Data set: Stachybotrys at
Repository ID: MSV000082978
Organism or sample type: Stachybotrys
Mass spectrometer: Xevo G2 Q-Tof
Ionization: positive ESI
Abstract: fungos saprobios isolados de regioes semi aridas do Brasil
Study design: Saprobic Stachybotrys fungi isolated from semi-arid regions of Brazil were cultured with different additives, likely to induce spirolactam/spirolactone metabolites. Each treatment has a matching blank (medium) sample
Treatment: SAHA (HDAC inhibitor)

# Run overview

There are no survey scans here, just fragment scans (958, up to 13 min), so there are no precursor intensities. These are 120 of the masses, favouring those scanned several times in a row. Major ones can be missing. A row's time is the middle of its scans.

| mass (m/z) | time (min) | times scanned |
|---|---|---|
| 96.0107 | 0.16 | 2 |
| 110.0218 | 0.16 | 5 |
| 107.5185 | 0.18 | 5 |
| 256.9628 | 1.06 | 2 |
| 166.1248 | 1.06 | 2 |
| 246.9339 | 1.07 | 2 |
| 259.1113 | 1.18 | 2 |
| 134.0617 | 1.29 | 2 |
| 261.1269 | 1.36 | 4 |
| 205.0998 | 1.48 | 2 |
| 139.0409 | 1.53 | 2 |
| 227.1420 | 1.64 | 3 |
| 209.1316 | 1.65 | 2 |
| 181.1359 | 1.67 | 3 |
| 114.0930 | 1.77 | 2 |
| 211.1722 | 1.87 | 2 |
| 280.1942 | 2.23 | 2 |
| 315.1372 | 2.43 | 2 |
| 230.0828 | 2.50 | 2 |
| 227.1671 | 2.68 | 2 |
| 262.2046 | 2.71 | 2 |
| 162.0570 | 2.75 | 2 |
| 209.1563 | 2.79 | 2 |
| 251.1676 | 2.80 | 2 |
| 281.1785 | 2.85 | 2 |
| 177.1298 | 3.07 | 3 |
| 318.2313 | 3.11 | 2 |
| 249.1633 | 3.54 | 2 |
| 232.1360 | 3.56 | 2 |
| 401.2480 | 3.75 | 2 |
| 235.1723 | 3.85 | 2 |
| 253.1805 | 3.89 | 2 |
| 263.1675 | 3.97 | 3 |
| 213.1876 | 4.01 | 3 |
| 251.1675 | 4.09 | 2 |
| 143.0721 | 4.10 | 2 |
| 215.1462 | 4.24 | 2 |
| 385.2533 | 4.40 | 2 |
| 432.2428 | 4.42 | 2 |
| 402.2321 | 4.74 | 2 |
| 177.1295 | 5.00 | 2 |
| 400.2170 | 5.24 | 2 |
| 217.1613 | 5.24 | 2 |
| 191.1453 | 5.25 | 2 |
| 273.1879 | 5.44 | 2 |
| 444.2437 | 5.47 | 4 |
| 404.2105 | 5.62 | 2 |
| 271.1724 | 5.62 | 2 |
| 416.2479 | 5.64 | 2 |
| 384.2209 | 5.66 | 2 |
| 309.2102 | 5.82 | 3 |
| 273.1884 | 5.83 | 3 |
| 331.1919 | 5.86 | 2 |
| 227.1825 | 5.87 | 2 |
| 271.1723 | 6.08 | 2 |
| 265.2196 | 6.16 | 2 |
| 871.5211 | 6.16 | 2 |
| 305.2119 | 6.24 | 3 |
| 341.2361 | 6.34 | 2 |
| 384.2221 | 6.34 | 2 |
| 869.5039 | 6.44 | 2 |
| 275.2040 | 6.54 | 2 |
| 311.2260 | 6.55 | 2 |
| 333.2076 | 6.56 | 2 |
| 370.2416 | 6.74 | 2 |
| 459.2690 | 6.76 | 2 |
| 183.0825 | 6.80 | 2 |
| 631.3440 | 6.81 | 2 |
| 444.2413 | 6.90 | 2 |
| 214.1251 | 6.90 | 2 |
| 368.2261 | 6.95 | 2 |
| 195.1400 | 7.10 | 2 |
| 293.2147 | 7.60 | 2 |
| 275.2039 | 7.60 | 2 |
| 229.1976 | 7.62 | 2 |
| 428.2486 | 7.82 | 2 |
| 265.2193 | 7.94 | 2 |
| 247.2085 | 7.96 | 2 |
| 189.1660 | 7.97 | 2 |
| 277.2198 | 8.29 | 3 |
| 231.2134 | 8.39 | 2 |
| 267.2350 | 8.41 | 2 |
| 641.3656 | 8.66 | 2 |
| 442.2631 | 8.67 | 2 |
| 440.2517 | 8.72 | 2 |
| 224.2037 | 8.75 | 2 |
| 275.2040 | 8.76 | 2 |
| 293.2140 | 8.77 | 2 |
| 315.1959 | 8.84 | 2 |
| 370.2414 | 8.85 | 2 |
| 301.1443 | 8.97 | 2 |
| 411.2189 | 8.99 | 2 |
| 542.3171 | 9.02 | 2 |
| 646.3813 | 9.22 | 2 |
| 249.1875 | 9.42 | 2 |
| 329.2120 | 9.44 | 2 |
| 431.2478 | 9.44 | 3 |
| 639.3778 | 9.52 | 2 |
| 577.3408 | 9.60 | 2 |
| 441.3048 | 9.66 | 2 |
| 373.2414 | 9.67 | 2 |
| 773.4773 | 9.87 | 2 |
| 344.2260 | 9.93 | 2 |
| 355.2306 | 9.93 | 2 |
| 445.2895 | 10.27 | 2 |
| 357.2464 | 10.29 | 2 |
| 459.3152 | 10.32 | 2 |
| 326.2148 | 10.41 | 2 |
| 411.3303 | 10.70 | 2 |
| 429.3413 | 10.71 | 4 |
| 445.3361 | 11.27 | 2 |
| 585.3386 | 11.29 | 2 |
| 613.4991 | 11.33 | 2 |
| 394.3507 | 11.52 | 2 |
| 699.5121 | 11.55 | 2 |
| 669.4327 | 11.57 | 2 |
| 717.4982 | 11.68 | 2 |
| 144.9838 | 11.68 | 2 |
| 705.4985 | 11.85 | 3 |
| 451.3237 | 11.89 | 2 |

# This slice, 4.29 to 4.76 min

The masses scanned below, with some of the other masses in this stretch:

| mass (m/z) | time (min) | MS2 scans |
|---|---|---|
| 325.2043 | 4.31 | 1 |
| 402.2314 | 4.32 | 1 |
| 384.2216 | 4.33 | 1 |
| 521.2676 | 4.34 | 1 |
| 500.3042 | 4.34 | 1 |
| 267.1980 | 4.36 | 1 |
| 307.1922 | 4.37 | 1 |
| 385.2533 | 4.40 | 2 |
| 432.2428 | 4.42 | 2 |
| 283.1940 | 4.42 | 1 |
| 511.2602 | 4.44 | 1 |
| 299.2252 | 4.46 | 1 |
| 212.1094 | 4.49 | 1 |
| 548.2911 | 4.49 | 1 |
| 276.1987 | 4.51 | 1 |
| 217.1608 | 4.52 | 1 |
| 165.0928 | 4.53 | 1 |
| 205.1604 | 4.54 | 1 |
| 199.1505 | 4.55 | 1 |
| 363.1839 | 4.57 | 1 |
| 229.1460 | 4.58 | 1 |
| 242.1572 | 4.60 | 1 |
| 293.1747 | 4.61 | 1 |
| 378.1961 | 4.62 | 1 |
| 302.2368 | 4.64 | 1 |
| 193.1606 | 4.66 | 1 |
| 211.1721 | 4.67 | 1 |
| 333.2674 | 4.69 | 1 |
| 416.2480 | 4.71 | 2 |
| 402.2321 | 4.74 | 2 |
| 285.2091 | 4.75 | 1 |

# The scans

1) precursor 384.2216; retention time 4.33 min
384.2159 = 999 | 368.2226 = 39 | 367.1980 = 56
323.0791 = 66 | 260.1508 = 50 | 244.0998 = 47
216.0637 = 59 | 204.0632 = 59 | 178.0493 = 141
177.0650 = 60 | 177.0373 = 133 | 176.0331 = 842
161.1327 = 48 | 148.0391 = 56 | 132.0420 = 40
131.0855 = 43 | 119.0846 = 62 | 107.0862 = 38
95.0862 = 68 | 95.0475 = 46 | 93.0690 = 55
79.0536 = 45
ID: Likely formula C23H29NO4 ([M+H]+, ion C23H30NO4+). Estimated probability 0.81.
Peaks: m/z 384.2159 C23H30NO4+ (precursor); m/z 216.0637 C12H10NO3+ (C11H20O lost); m/z 178.0493 C9H8NO3+; m/z 176.0331 C9H6NO3+; m/z 161.1327 C12H17+; m/z 148.0391 C8H6NO2+; m/z 131.0855 C10H11+; m/z 119.0846 C9H11+; m/z 107.0862 C8H11+; m/z 95.0862 C7H11+; m/z 93.0690 C7H9+; m/z 79.0536 C6H7+

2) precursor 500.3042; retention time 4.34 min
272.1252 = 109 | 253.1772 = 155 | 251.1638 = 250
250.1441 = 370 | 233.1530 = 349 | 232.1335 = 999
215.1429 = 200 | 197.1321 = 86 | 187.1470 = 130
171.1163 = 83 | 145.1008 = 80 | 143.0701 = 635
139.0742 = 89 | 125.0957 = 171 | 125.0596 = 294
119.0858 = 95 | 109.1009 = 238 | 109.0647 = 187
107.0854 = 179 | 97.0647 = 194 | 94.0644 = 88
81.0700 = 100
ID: Best ion formula, uncertain: C29H42NO6+. Estimated probability 0.57.
Peaks: m/z 272.1252 C13H20O6+•; m/z 251.1638 C15H23O3+; m/z 250.1441 C14H20NO3+; m/z 233.1530 C15H21O2+; m/z 232.1335 C14H18NO2+; m/z 215.1429 C15H19O+; m/z 197.1321 C15H17+; m/z 187.1470 C14H19+; m/z 171.1163 C13H15+; m/z 145.1008 C11H13+; m/z 143.0701 C7H11O3+; m/z 139.0742 C8H11O2+; m/z 125.0957 C8H13O+; m/z 125.0596 C7H9O2+; m/z 119.0858 C9H11+; m/z 109.1009 C8H13+; m/z 109.0647 C7H9O+; m/z 107.0854 C8H11+; m/z 97.0647 C6H9O+; m/z 81.0700 C6H9+

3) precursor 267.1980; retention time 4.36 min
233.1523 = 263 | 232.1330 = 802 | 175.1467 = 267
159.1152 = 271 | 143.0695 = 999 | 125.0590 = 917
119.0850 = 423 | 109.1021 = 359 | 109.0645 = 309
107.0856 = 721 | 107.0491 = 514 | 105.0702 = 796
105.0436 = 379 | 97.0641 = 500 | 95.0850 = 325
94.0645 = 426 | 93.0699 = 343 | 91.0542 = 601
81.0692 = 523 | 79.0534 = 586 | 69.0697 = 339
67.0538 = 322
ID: Best ion formula, uncertain: C16H27O3+. Estimated probability 0.83.
Peaks: m/z 233.1523 C15H21O2+; m/z 175.1467 C13H19+ (C3H8O3 lost); m/z 143.0695 C7H11O3+ (C9H16 lost); m/z 125.0590 C7H9O2+ (C9H18O lost); m/z 119.0850 C9H11+ (C7H16O3 lost); m/z 109.0645 C7H9O+ (C9H18O2 lost); m/z 107.0856 C8H11+ (C8H16O3 lost); m/z 107.0491 C7H7O+ (C9H20O2 lost); m/z 105.0702 C8H9+ (C8H18O3 lost); m/z 97.0641 C6H9O+ (C10H18O2 lost); m/z 95.0850 C7H11+ (C9H16O3 lost); m/z 93.0699 C7H9+ (C9H18O3 lost); m/z 91.0542 C7H7+ (C9H20O3 lost); m/z 81.0692 C6H9+ (C10H18O3 lost); m/z 79.0534 C6H7+ (C10H20O3 lost); m/z 69.0697 C5H9+ (C11H18O3 lost); m/z 67.0538 C5H7+
Structure candidates for C16H26O3 [M+H]+, most likely first: Juvabione, COC(=O)C1=CCC(C(C)CC(=O)CC(C)C)CC1 0.20; COC1C=CCCC=CCOCC(C)=CC(C)C1O 0.11; Juvenile hormone II acid, CCC1(C)OC1CCC(C)=CCCC(C)=CC(=O)O 0.06; none of these 0.63

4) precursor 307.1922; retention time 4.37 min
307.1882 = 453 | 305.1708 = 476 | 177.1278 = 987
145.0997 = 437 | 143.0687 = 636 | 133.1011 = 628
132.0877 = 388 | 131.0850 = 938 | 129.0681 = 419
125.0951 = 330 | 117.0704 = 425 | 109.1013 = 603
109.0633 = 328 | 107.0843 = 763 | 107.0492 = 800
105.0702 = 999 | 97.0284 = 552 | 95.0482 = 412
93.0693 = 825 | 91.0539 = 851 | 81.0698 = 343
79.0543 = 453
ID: Best ion formula, uncertain: C18H27O4+. Estimated probability 0.67.
Peaks: m/z 307.1882 C18H27O4+ (precursor); m/z 177.1278 C12H17O+ (C6H10O3 lost); m/z 131.0850 C10H11+ (C8H16O4 lost); m/z 125.0951 C8H13O+ (C10H14O3 lost); m/z 117.0704 C9H9+ (C9H18O4 lost); m/z 109.1013 C8H13+ (C10H14O4 lost); m/z 107.0843 C8H11+; m/z 107.0492 C7H7O+; m/z 105.0702 C8H9+; m/z 97.0284 C5H5O2+; m/z 95.0482 C6H7O+; m/z 93.0693 C7H9+; m/z 91.0539 C7H7+; m/z 81.0698 C6H9+; m/z 79.0543 C6H7+

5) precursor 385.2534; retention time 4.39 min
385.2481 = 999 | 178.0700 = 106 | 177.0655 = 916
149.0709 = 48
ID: Likely formula C23H32N2O3 ([M+H]+, ion C23H33N2O3+). Estimated probability 0.99. Likely class: Isoindoles and derivatives.
Peaks: m/z 385.2481 C23H33N2O3+ (precursor); m/z 177.0655 C9H9N2O2+; m/z 149.0709 C8H9N2O+
Structure candidates for C23H32N2O3 [M+H]+, most likely first: CC1CCC2C(C)(C)C(O)CCC2(C)C12Cc1c(O)cc3c(c1O2)C(N)=NC3 0.13; CC1CCC2C(C)(C)C(O)CCC2(C)C12Cc1c(O)cc3c(c1O2)CNC3=N 0.05; none of these 0.82

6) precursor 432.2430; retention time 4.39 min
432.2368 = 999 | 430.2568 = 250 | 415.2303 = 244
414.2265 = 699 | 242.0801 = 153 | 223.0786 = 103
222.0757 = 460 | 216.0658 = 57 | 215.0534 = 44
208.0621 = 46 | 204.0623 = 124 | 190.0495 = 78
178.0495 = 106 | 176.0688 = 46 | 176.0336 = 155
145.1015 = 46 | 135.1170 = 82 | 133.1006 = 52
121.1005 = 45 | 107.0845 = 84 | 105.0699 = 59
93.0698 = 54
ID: Best ion formula, uncertain: C24H34NO6+. Estimated probability 0.65.
Peaks: m/z 432.2368 C24H34NO6+ (precursor); m/z 414.2265 C24H32NO5+ (H2O lost); m/z 242.0801 C14H12NO3+ (C10H22O3 lost); m/z 222.0757 C11H12NO4+; m/z 216.0658 C12H10NO3+; m/z 215.0534 C9H11O6+; m/z 190.0495 C10H8NO3+; m/z 178.0495 C9H8NO3+; m/z 176.0336 C9H6NO3+; m/z 145.1015 C11H13+; m/z 135.1170 C10H15+; m/z 107.0845 C8H11+; m/z 105.0699 C8H9+; m/z 93.0698 C7H9+
Structure candidates for C24H33NO6 [M+H]+, most likely first: COC1NC(=O)c2cc(O)c3c(c21)OC1(C3)C(C)CCC2C(C)(C)C(O)C(O)CC21C 0.13; none of these 0.87

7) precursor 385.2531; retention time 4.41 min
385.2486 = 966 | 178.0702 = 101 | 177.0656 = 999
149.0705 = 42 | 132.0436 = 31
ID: Likely formula C23H32N2O3 ([M+H]+, ion C23H33N2O3+). Estimated probability 0.99. Likely class: Isoindoles and derivatives.
Peaks: m/z 385.2486 C23H33N2O3+ (precursor); m/z 177.0656 C9H9N2O2+; m/z 149.0705 C8H9N2O+
Structure candidates for C23H32N2O3 [M+H]+, most likely first: CC1CCC2C(C)(C)C(O)CCC2(C)C12Cc1c(O)cc3c(c1O2)C(N)=NC3 0.13; CC1CCC2C(C)(C)C(O)CCC2(C)C12Cc1c(O)cc3c(c1O2)CNC3=N 0.05; none of these 0.82

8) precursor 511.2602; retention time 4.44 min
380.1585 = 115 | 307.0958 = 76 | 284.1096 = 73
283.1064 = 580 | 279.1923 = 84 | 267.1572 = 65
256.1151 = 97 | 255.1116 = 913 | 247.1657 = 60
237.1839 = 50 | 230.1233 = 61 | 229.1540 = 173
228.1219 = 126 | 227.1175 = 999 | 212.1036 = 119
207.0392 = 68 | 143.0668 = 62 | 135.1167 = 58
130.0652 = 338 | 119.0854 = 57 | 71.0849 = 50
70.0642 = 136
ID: Likely formula C27H34N4O6 ([M+H]+, ion C27H35N4O6+). Estimated probability 0.92.
Peaks: m/z 380.1585 C21H22N3O4+ (C6H13NO2 lost); m/z 307.0958 C19H15O4+; m/z 283.1064 C16H15N2O3+; m/z 279.1923 C12H27N2O5+; m/z 255.1116 C15H15N2O2+; m/z 247.1657 C11H23N2O4+; m/z 237.1839 C15H25O2+; m/z 229.1540 C11H21N2O3+; m/z 227.1175 C14H15N2O+; m/z 207.0392 C9H7N2O4+; m/z 135.1167 C10H15+; m/z 130.0652 C9H8N+; m/z 119.0854 C9H11+; m/z 71.0849 C5H11+; m/z 70.0642 C4H8N+

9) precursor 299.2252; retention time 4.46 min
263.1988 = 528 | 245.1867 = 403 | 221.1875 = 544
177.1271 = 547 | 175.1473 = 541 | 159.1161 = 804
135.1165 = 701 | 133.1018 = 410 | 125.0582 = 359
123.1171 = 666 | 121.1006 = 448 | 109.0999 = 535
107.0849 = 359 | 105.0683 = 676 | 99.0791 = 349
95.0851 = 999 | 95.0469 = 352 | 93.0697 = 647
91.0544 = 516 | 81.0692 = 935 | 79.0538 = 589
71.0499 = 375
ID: Best ion formula, uncertain: C17H31O4+. Estimated probability 0.90.
Peaks: m/z 263.1988 C17H27O2+ (2 H2O lost); m/z 159.1161 C12H15+; m/z 135.1165 C10H15+ (C7H16O4 lost); m/z 123.1171 C9H15+ (C8H16O4 lost); m/z 109.0999 C8H13+ (C9H18O4 lost); m/z 107.0849 C8H11+ (C9H20O4 lost); m/z 95.0851 C7H11+; m/z 93.0697 C7H9+; m/z 91.0544 C7H7+; m/z 81.0692 C6H9+; m/z 79.0538 C6H7+; m/z 71.0499 C4H7O+

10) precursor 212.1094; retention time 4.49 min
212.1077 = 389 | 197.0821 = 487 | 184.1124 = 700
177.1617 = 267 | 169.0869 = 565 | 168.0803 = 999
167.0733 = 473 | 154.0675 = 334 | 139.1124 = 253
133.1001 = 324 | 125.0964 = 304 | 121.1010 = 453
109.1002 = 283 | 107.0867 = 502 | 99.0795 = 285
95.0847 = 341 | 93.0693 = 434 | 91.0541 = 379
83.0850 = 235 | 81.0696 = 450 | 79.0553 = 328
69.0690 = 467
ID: Best ion formula, uncertain: C14H14NO+.

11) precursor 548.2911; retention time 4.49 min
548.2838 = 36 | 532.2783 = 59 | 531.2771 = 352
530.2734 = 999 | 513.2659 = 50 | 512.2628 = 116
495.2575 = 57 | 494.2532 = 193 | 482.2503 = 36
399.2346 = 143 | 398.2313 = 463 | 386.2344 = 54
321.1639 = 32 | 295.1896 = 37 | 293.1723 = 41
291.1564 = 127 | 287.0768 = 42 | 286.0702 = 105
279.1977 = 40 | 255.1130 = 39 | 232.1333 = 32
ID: Neutral losses: H2O to 530.2734, 2 H2O to 512.2628, 3 H2O to 494.2532. No confident formula. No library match.

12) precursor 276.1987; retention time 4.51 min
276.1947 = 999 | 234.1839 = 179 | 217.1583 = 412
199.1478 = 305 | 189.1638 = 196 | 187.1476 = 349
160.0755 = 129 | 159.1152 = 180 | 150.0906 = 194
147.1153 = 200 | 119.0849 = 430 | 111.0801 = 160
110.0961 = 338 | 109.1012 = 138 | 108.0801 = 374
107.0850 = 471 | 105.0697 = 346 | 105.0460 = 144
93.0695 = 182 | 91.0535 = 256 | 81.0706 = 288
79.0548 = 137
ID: The ion is C17H26NO2+. Estimated probability 0.99.
Peaks: m/z 276.1947 C17H26NO2+ (precursor); m/z 234.1839 C15H24NO+ (C2H2O lost); m/z 217.1583 C15H21O+ (C2H5NO lost); m/z 199.1478 C15H19+ (C2H7NO2 lost); m/z 189.1638 C14H21+ (C3H5NO2 lost); m/z 187.1476 C14H19+ (C3H7NO2 lost); m/z 160.0755 C10H10NO+ (C7H16O lost); m/z 150.0906 C9H12NO+ (C8H14O lost); m/z 119.0849 C9H11+ (C8H15NO2 lost); m/z 111.0801 C7H11O+ (C10H15NO lost); m/z 110.0961 C7H12N+ (C10H14O2 lost); m/z 109.1012 C8H13+ (C9H13NO2 lost); m/z 108.0801 C7H10N+ (C10H16O2 lost); m/z 107.0850 C8H11+ (C9H15NO2 lost); m/z 105.0697 C8H9+ (C9H17NO2 lost); m/z 93.0695 C7H9+ (C10H17NO2 lost); m/z 91.0535 C7H7+ (C10H19NO2 lost); m/z 81.0706 C6H9+ (C11H17NO2 lost); m/z 79.0548 C6H7+ (C11H19NO2 lost)

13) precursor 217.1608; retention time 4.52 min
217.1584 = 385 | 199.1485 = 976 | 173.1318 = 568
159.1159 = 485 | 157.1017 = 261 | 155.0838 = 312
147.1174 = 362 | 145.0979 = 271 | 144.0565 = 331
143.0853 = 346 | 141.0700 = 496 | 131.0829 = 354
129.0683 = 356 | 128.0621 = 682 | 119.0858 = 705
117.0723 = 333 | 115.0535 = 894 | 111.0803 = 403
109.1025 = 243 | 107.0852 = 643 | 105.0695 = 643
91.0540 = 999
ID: The ion is C15H21O+. Estimated probability 1.00.
Peaks: m/z 217.1584 C15H21O+ (precursor); m/z 199.1485 C15H19+ (H2O lost); m/z 173.1318 C13H17+ (C2H4O lost); m/z 159.1159 C12H15+ (C3H6O lost); m/z 157.1017 C12H13+ (C3H8O lost); m/z 147.1174 C11H15+ (C4H6O lost); m/z 143.0853 C11H11+ (C4H10O lost); m/z 128.0621 C10H8+•; m/z 119.0858 C9H11+ (C6H10O lost); m/z 115.0535 C9H7+ (C6H14O lost); m/z 111.0803 C7H11O+ (C8H10 lost); m/z 107.0852 C8H11+ (C7H10O lost); m/z 105.0695 C8H9+ (C7H12O lost); m/z 91.0540 C7H7+ (C8H14O lost)

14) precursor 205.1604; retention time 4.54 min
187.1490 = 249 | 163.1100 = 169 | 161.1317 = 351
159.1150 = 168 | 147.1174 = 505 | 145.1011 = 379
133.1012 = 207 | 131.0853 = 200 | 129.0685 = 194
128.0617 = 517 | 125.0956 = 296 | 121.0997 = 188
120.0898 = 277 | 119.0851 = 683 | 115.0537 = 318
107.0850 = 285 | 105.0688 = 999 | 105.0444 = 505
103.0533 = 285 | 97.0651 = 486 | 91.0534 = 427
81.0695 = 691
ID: The ion is C14H21O+. Estimated probability 0.99.
Peaks: m/z 187.1490 C14H19+ (H2O lost); m/z 161.1317 C12H17+ (C2H4O lost); m/z 147.1174 C11H15+ (C3H6O lost); m/z 145.1011 C11H13+ (C3H8O lost); m/z 131.0853 C10H11+ (C4H10O lost); m/z 125.0956 C8H13O+ (C6H8 lost); m/z 119.0851 C9H11+ (C5H10O lost); m/z 107.0850 C8H11+ (C6H10O lost); m/z 105.0688 C8H9+ (C6H12O lost); m/z 103.0533 C8H7+ (C6H14O lost); m/z 97.0651 C6H9O+ (C8H12 lost); m/z 91.0534 C7H7+ (C7H14O lost); m/z 81.0695 C6H9+ (C8H12O lost)

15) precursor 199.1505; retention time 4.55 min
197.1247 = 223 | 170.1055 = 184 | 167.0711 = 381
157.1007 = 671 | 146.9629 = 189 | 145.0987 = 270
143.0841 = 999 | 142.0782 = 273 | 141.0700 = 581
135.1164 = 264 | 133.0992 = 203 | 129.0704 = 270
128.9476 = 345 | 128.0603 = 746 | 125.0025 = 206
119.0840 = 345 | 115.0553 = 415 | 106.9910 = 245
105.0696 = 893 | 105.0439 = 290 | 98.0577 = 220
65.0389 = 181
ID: Neutral losses: C3H6 to 157.1007. By mass alone: 129.0704 C10H9+. No confident formula. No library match.

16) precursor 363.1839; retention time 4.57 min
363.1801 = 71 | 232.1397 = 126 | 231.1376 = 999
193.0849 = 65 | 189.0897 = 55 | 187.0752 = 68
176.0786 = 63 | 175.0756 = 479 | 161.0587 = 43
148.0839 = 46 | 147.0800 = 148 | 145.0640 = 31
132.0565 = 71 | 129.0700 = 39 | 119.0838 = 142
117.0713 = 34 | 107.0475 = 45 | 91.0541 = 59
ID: The ion is C20H27O6+. Estimated probability 0.99.
Peaks: m/z 363.1801 C20H27O6+ (precursor); m/z 231.1376 C15H19O2+ (C5H8O4 lost); m/z 193.0849 C11H13O3+ (C9H14O3 lost); m/z 189.0897 C12H13O2+ (C8H14O4 lost); m/z 187.0752 C12H11O2+ (C8H16O4 lost); m/z 175.0756 C11H11O2+ (C9H16O4 lost); m/z 161.0587 C10H9O2+; m/z 147.0800 C10H11O+; m/z 91.0541 C7H7+

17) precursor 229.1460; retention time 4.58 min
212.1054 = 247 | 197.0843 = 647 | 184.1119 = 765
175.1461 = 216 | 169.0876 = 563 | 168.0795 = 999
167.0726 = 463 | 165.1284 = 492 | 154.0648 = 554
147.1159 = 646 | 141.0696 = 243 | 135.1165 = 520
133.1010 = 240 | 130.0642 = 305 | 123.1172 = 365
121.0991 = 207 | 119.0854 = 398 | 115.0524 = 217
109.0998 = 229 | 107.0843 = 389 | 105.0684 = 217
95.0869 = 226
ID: Neutral losses: CH2O2 + H2O to 165.1284. By mass alone: 135.1165 C10H15+, 123.1172 C9H15+. No confident formula. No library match.

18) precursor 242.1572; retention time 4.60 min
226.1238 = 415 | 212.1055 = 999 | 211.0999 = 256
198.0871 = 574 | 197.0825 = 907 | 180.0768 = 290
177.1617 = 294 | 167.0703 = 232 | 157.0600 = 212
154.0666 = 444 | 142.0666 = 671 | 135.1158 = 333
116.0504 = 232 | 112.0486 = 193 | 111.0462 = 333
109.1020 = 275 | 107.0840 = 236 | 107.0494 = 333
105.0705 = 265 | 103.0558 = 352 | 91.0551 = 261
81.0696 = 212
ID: By mass alone: 135.1158 C10H15+, 109.1020 C8H13+, 81.0696 C6H9+. No confident formula. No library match.

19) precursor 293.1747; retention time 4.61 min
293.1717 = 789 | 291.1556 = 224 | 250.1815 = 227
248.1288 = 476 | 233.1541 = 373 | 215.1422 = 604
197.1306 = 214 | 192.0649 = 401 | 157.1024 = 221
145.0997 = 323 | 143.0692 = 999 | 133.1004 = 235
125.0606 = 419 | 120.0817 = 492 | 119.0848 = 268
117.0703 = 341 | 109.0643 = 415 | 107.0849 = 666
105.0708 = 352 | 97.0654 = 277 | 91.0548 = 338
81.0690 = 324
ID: By mass alone: 119.0848 C9H11+, 117.0703 C9H9+, 107.0849 C8H11+, 97.0654 C6H9O+, 91.0548 C7H7+. Often a marker: 91.0548 (benzyl or tropylium); isomers are possible. No confident formula. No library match.

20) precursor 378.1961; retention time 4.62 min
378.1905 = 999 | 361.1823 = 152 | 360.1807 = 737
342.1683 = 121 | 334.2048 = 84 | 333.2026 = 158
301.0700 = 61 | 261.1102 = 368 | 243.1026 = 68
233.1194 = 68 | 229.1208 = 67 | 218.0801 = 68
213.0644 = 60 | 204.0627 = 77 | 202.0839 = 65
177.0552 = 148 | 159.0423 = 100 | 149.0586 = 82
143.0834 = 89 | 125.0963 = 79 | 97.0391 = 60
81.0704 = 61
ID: Best ion formula, uncertain: C20H28NO6+. This scan alone may not settle the call. Estimated probability 0.69.
Peaks: m/z 378.1905 C20H28NO6+ (precursor); m/z 360.1807 C20H26NO5+ (H2O lost); m/z 342.1683 C20H24NO4+ (2 H2O lost); m/z 261.1102 C15H17O4+ (C5H11NO2 lost); m/z 243.1026 C15H15O3+ (C5H13NO3 lost); m/z 229.1208 C15H17O2+ (C5H11NO4 lost); m/z 218.0801 C12H12NO3+ (C8H16O3 lost); m/z 177.0552 C10H9O3+; m/z 149.0586 C9H9O2+; m/z 125.0963 C8H13O+; m/z 81.0704 C6H9+

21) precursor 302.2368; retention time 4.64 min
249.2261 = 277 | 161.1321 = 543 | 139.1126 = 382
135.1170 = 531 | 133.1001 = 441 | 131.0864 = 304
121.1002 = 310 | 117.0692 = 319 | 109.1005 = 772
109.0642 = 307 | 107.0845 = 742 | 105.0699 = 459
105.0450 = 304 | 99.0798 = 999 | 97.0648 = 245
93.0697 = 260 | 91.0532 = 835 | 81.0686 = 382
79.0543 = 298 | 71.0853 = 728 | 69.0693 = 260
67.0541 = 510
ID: By mass alone: 109.1005 C8H13+, 93.0697 C7H9+, 79.0543 C6H7+, 71.0853 C5H11+, 69.0693 C5H9+, 67.0541 C5H7+. Ranked ion formulas (unconfirmed): C16H32NO4+, score 0.42. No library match. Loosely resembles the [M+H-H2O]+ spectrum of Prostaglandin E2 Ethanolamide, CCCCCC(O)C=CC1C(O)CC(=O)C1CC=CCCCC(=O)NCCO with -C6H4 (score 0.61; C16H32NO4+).

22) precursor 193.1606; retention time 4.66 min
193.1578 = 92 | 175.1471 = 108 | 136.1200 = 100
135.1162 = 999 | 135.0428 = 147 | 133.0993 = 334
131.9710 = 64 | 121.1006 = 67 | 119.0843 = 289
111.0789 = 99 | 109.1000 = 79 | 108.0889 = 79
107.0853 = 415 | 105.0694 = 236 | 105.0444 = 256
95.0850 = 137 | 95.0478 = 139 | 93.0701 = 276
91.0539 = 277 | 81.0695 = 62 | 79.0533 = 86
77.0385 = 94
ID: The ion is C13H21O+. Estimated probability 0.99.
Peaks: m/z 193.1578 C13H21O+ (precursor); m/z 175.1471 C13H19+ (H2O lost); m/z 135.1162 C10H15+ (C3H6O lost); m/z 119.0843 C9H11+ (C4H10O lost); m/z 109.1000 C8H13+ (C5H8O lost); m/z 107.0853 C8H11+ (C5H10O lost); m/z 105.0694 C8H9+ (C5H12O lost); m/z 95.0850 C7H11+ (C6H10O lost); m/z 95.0478 C6H7O+ (C7H14 lost); m/z 93.0701 C7H9+ (C6H12O lost); m/z 91.0539 C7H7+ (C6H14O lost); m/z 81.0695 C6H9+ (C7H12O lost); m/z 79.0533 C6H7+ (C7H14O lost); m/z 77.0385 C6H5+ (C7H16O lost)

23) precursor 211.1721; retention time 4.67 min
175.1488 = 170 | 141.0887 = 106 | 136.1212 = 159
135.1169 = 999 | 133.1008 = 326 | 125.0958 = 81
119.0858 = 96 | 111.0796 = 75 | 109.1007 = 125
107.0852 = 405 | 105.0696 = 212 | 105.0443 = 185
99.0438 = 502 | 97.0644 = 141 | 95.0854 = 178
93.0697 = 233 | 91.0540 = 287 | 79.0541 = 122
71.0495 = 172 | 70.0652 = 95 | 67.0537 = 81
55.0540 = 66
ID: Likely formula C13H22O2 ([M+H]+, ion C13H23O2+). Estimated probability 0.94.
Peaks: m/z 175.1488 C13H19+ (2 H2O lost); m/z 135.1169 C10H15+ (C3H8O2 lost); m/z 125.0958 C8H13O+ (C5H10O lost); m/z 111.0796 C7H11O+ (C6H12O lost); m/z 109.1007 C8H13+ (C5H10O2 lost); m/z 107.0852 C8H11+ (C5H12O2 lost); m/z 105.0696 C8H9+; m/z 99.0438 C5H7O2+ (C8H16 lost); m/z 97.0644 C6H9O+ (C7H14O lost); m/z 95.0854 C7H11+ (C6H12O2 lost); m/z 93.0697 C7H9+ (C6H14O2 lost); m/z 91.0540 C7H7+; m/z 79.0541 C6H7+ (C7H16O2 lost); m/z 71.0495 C4H7O+ (C9H16O lost); m/z 67.0537 C5H7+ (C8H16O2 lost); m/z 55.0540 C4H7+ (C9H16O2 lost)

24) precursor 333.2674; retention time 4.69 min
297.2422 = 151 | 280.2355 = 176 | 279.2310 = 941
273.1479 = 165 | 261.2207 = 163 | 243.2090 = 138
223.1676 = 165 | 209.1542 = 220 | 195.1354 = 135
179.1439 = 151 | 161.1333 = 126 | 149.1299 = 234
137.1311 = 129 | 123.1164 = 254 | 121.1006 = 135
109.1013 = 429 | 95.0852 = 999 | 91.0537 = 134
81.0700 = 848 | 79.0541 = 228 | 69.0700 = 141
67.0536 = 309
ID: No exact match. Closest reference: 13,14-dihydro Prostaglandin F1-alpha, CCCCCC(O)CCC1C(O)CC(O)C1CCCCCCC(=O)O ([M+H]+ 359.2792), shifted by -26.0157 (-C2H2). That gives C18H36O5 ([M+H]+). The scaffold is a hypothesis.
Peaks: m/z 297.2422 C18H33O3+ (2 H2O lost); m/z 279.2310 C18H31O2+ (3 H2O lost); m/z 261.2207 C18H29O+; m/z 243.2090 C18H27+; m/z 161.1333 C12H17+; m/z 137.1311 C10H17+; m/z 123.1164 C9H15+; m/z 109.1013 C8H13+; m/z 95.0852 C7H11+; m/z 91.0537 C7H7+; m/z 81.0700 C6H9+; m/z 79.0541 C6H7+; m/z 69.0700 C5H9+; m/z 67.0536 C5H7+

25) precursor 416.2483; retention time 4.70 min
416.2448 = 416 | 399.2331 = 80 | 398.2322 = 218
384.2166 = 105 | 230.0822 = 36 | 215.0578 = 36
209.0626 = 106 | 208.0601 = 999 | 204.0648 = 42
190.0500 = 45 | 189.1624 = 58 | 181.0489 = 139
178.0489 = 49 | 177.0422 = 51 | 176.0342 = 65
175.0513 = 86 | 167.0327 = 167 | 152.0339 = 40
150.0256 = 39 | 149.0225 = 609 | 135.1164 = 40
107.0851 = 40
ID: Neutral losses: H2O to 398.2322, CH4O to 384.2166. Ranked ion formulas (unconfirmed): C19H39NNaO5S+, score 0.09. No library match.

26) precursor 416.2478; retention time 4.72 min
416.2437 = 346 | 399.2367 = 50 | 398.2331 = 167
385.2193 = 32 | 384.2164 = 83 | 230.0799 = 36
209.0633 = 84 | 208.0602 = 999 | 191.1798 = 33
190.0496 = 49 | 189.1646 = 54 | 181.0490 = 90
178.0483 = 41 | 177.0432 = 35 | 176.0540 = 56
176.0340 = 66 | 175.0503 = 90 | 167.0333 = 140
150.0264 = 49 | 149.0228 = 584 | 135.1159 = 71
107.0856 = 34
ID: Neutral losses: H2O to 398.2331. By mass alone: 135.1159 C10H15+. No confident formula. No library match.

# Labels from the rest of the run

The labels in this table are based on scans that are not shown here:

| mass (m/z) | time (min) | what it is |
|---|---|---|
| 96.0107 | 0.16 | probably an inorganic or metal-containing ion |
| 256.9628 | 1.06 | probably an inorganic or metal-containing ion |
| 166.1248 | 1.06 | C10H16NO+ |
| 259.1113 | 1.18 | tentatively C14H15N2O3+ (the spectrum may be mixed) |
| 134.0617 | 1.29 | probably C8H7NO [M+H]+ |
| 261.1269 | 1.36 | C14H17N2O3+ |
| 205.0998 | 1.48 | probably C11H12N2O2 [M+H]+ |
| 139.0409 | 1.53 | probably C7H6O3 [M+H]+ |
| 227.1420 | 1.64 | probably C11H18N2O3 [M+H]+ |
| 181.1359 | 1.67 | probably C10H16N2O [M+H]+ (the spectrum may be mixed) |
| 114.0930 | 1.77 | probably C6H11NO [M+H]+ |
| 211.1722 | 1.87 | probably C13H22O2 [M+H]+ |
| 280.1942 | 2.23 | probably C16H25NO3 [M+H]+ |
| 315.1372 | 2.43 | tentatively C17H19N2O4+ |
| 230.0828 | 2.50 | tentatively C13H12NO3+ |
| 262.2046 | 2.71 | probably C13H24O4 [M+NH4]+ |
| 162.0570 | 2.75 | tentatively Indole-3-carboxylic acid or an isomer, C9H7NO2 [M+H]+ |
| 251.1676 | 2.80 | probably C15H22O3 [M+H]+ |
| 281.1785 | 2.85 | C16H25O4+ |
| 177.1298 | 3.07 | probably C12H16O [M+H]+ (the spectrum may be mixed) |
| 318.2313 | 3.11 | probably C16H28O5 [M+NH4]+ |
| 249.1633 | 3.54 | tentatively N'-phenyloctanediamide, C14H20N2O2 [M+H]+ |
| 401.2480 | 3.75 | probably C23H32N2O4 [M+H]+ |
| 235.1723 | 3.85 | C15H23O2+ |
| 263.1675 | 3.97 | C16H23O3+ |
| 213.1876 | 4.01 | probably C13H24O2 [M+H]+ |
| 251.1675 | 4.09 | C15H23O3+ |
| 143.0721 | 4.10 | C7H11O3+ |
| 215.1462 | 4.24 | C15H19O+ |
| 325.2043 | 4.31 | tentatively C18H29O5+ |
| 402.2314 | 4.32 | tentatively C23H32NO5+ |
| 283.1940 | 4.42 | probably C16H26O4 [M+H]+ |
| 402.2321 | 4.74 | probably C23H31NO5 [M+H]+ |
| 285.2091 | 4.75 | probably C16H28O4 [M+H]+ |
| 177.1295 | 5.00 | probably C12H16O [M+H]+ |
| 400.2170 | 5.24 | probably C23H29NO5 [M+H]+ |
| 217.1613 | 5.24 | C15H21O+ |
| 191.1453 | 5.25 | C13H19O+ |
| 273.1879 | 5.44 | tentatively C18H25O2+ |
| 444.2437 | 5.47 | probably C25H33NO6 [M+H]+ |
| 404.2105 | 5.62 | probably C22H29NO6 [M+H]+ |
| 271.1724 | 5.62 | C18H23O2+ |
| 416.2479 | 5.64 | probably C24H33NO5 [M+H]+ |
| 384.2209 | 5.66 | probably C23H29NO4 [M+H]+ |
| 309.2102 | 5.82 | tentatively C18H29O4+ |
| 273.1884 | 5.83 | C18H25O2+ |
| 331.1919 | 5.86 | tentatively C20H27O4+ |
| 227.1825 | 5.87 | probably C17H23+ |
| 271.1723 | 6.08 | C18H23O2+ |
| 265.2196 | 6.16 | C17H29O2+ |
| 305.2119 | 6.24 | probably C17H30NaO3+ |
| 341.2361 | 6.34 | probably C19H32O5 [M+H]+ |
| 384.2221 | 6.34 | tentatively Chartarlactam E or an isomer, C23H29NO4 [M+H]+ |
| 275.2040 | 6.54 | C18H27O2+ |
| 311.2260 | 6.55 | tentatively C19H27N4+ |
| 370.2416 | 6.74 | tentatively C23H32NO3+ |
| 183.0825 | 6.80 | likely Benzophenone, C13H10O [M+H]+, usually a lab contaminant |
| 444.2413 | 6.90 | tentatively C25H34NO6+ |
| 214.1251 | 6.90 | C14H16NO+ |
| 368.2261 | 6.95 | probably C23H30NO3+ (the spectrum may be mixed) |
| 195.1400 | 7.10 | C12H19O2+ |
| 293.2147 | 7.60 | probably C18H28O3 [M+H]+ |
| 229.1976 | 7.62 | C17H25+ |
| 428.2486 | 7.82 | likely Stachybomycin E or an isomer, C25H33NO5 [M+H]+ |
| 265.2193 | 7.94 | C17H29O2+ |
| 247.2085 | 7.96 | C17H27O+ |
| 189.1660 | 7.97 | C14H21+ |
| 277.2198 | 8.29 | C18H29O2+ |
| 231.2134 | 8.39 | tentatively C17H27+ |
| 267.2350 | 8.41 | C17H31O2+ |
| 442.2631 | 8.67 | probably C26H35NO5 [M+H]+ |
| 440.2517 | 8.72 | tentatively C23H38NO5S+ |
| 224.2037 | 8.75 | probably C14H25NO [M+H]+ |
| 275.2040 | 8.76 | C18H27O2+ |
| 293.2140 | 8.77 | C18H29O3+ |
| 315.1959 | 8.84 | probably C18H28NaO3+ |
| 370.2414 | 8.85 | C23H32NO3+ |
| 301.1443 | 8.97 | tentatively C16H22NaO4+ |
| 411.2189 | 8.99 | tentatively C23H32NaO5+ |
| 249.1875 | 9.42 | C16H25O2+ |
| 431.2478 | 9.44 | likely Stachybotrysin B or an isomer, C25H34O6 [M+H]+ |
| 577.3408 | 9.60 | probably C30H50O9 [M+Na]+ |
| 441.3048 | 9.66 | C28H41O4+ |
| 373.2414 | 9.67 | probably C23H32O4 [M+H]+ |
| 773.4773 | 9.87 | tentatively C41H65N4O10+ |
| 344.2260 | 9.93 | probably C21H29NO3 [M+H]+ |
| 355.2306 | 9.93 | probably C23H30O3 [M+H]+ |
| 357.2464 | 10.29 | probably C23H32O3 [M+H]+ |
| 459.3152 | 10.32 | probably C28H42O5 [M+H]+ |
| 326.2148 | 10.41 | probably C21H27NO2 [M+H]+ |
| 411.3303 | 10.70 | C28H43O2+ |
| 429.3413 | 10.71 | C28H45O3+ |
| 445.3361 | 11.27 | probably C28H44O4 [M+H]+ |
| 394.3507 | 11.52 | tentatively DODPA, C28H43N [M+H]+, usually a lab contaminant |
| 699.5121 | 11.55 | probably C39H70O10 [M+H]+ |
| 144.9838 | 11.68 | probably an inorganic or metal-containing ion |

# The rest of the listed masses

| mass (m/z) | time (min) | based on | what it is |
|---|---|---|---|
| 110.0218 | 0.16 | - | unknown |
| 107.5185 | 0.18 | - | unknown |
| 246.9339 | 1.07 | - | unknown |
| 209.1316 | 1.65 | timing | probably [M+H-H2O]+ of the molecule that gives 227.1420 (C11H18N2O3) |
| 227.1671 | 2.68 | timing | probably [M+H-H2O]+ of the molecule that gives 262.2046 (C13H24O4) |
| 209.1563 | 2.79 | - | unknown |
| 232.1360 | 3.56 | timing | probably [M+H-NH3]+ of the molecule that gives 249.1633 (tentatively N'-phenyloctanediamide) |
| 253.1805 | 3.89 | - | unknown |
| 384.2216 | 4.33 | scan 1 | probably C23H29NO4 [M+H]+ |
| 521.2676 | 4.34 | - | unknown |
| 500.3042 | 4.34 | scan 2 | tentatively C29H42NO6+ |
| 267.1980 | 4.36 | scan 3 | tentatively C16H27O3+ |
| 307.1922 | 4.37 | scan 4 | tentatively C18H27O4+ |
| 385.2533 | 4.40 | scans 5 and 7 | probably C23H32N2O3 [M+H]+ |
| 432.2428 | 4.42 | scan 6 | tentatively C24H34NO6+ |
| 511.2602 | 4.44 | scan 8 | probably C27H34N4O6 [M+H]+ |
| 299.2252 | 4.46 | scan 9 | tentatively C17H31O4+ |
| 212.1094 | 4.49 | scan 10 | tentatively C14H14NO+ |
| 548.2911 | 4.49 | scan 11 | unknown |
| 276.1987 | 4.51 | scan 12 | C17H26NO2+ |
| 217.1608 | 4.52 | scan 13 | C15H21O+ |
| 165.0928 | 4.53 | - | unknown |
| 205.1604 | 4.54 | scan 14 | C14H21O+ |
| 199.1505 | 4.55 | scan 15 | unknown |
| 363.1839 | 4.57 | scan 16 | C20H27O6+ |
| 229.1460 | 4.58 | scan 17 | unknown |
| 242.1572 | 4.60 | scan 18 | unknown |
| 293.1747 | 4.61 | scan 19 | unknown |
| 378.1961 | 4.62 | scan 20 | tentatively C20H28NO6+ |
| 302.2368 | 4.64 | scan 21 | unknown |
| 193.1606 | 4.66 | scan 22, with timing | probably [M+H-H2O]+ of the molecule that gives 211.1721 (C13H22O2) |
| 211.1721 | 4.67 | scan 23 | probably C13H22O2 [M+H]+ |
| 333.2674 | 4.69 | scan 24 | probably C18H36O5 [M+H]+ |
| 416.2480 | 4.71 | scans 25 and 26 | unknown |
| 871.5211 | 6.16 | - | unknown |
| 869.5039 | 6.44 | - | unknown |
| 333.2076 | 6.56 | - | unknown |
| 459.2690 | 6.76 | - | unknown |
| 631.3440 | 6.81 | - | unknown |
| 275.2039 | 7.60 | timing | probably [M+H-H2O]+ of the molecule that gives 293.2147 (C18H28O3) |
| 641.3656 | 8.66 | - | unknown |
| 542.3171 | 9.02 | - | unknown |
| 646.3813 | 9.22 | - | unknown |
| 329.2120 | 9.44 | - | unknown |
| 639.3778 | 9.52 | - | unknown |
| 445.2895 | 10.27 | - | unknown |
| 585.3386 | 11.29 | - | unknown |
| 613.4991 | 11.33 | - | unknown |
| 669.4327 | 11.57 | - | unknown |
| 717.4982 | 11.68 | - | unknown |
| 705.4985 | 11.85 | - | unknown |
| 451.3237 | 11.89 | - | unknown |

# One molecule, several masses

- At 1.64 min, 2 masses probably come from one molecule, C11H18N2O3: 227.1420 [M+H]+ and 209.1316 [M+H-H2O]+.
- At 2.71 min, 2 masses probably come from one molecule, C13H24O4: 262.2046 [M+NH4]+ and 227.1671 [M+H-H2O]+.
- At 3.54 min, 2 masses probably come from one molecule, tentatively N'-phenyloctanediamide (C14H20N2O2): 249.1633 [M+H]+ and 232.1360 [M+H-NH3]+.
- At 4.67 min, 2 masses probably come from one molecule, C13H22O2: 211.1721 [M+H]+ and 193.1606 [M+H-H2O]+.
- At 7.60 min, 2 masses probably come from one molecule, C18H28O3: 293.2147 [M+H]+ and 275.2039 [M+H-H2O]+.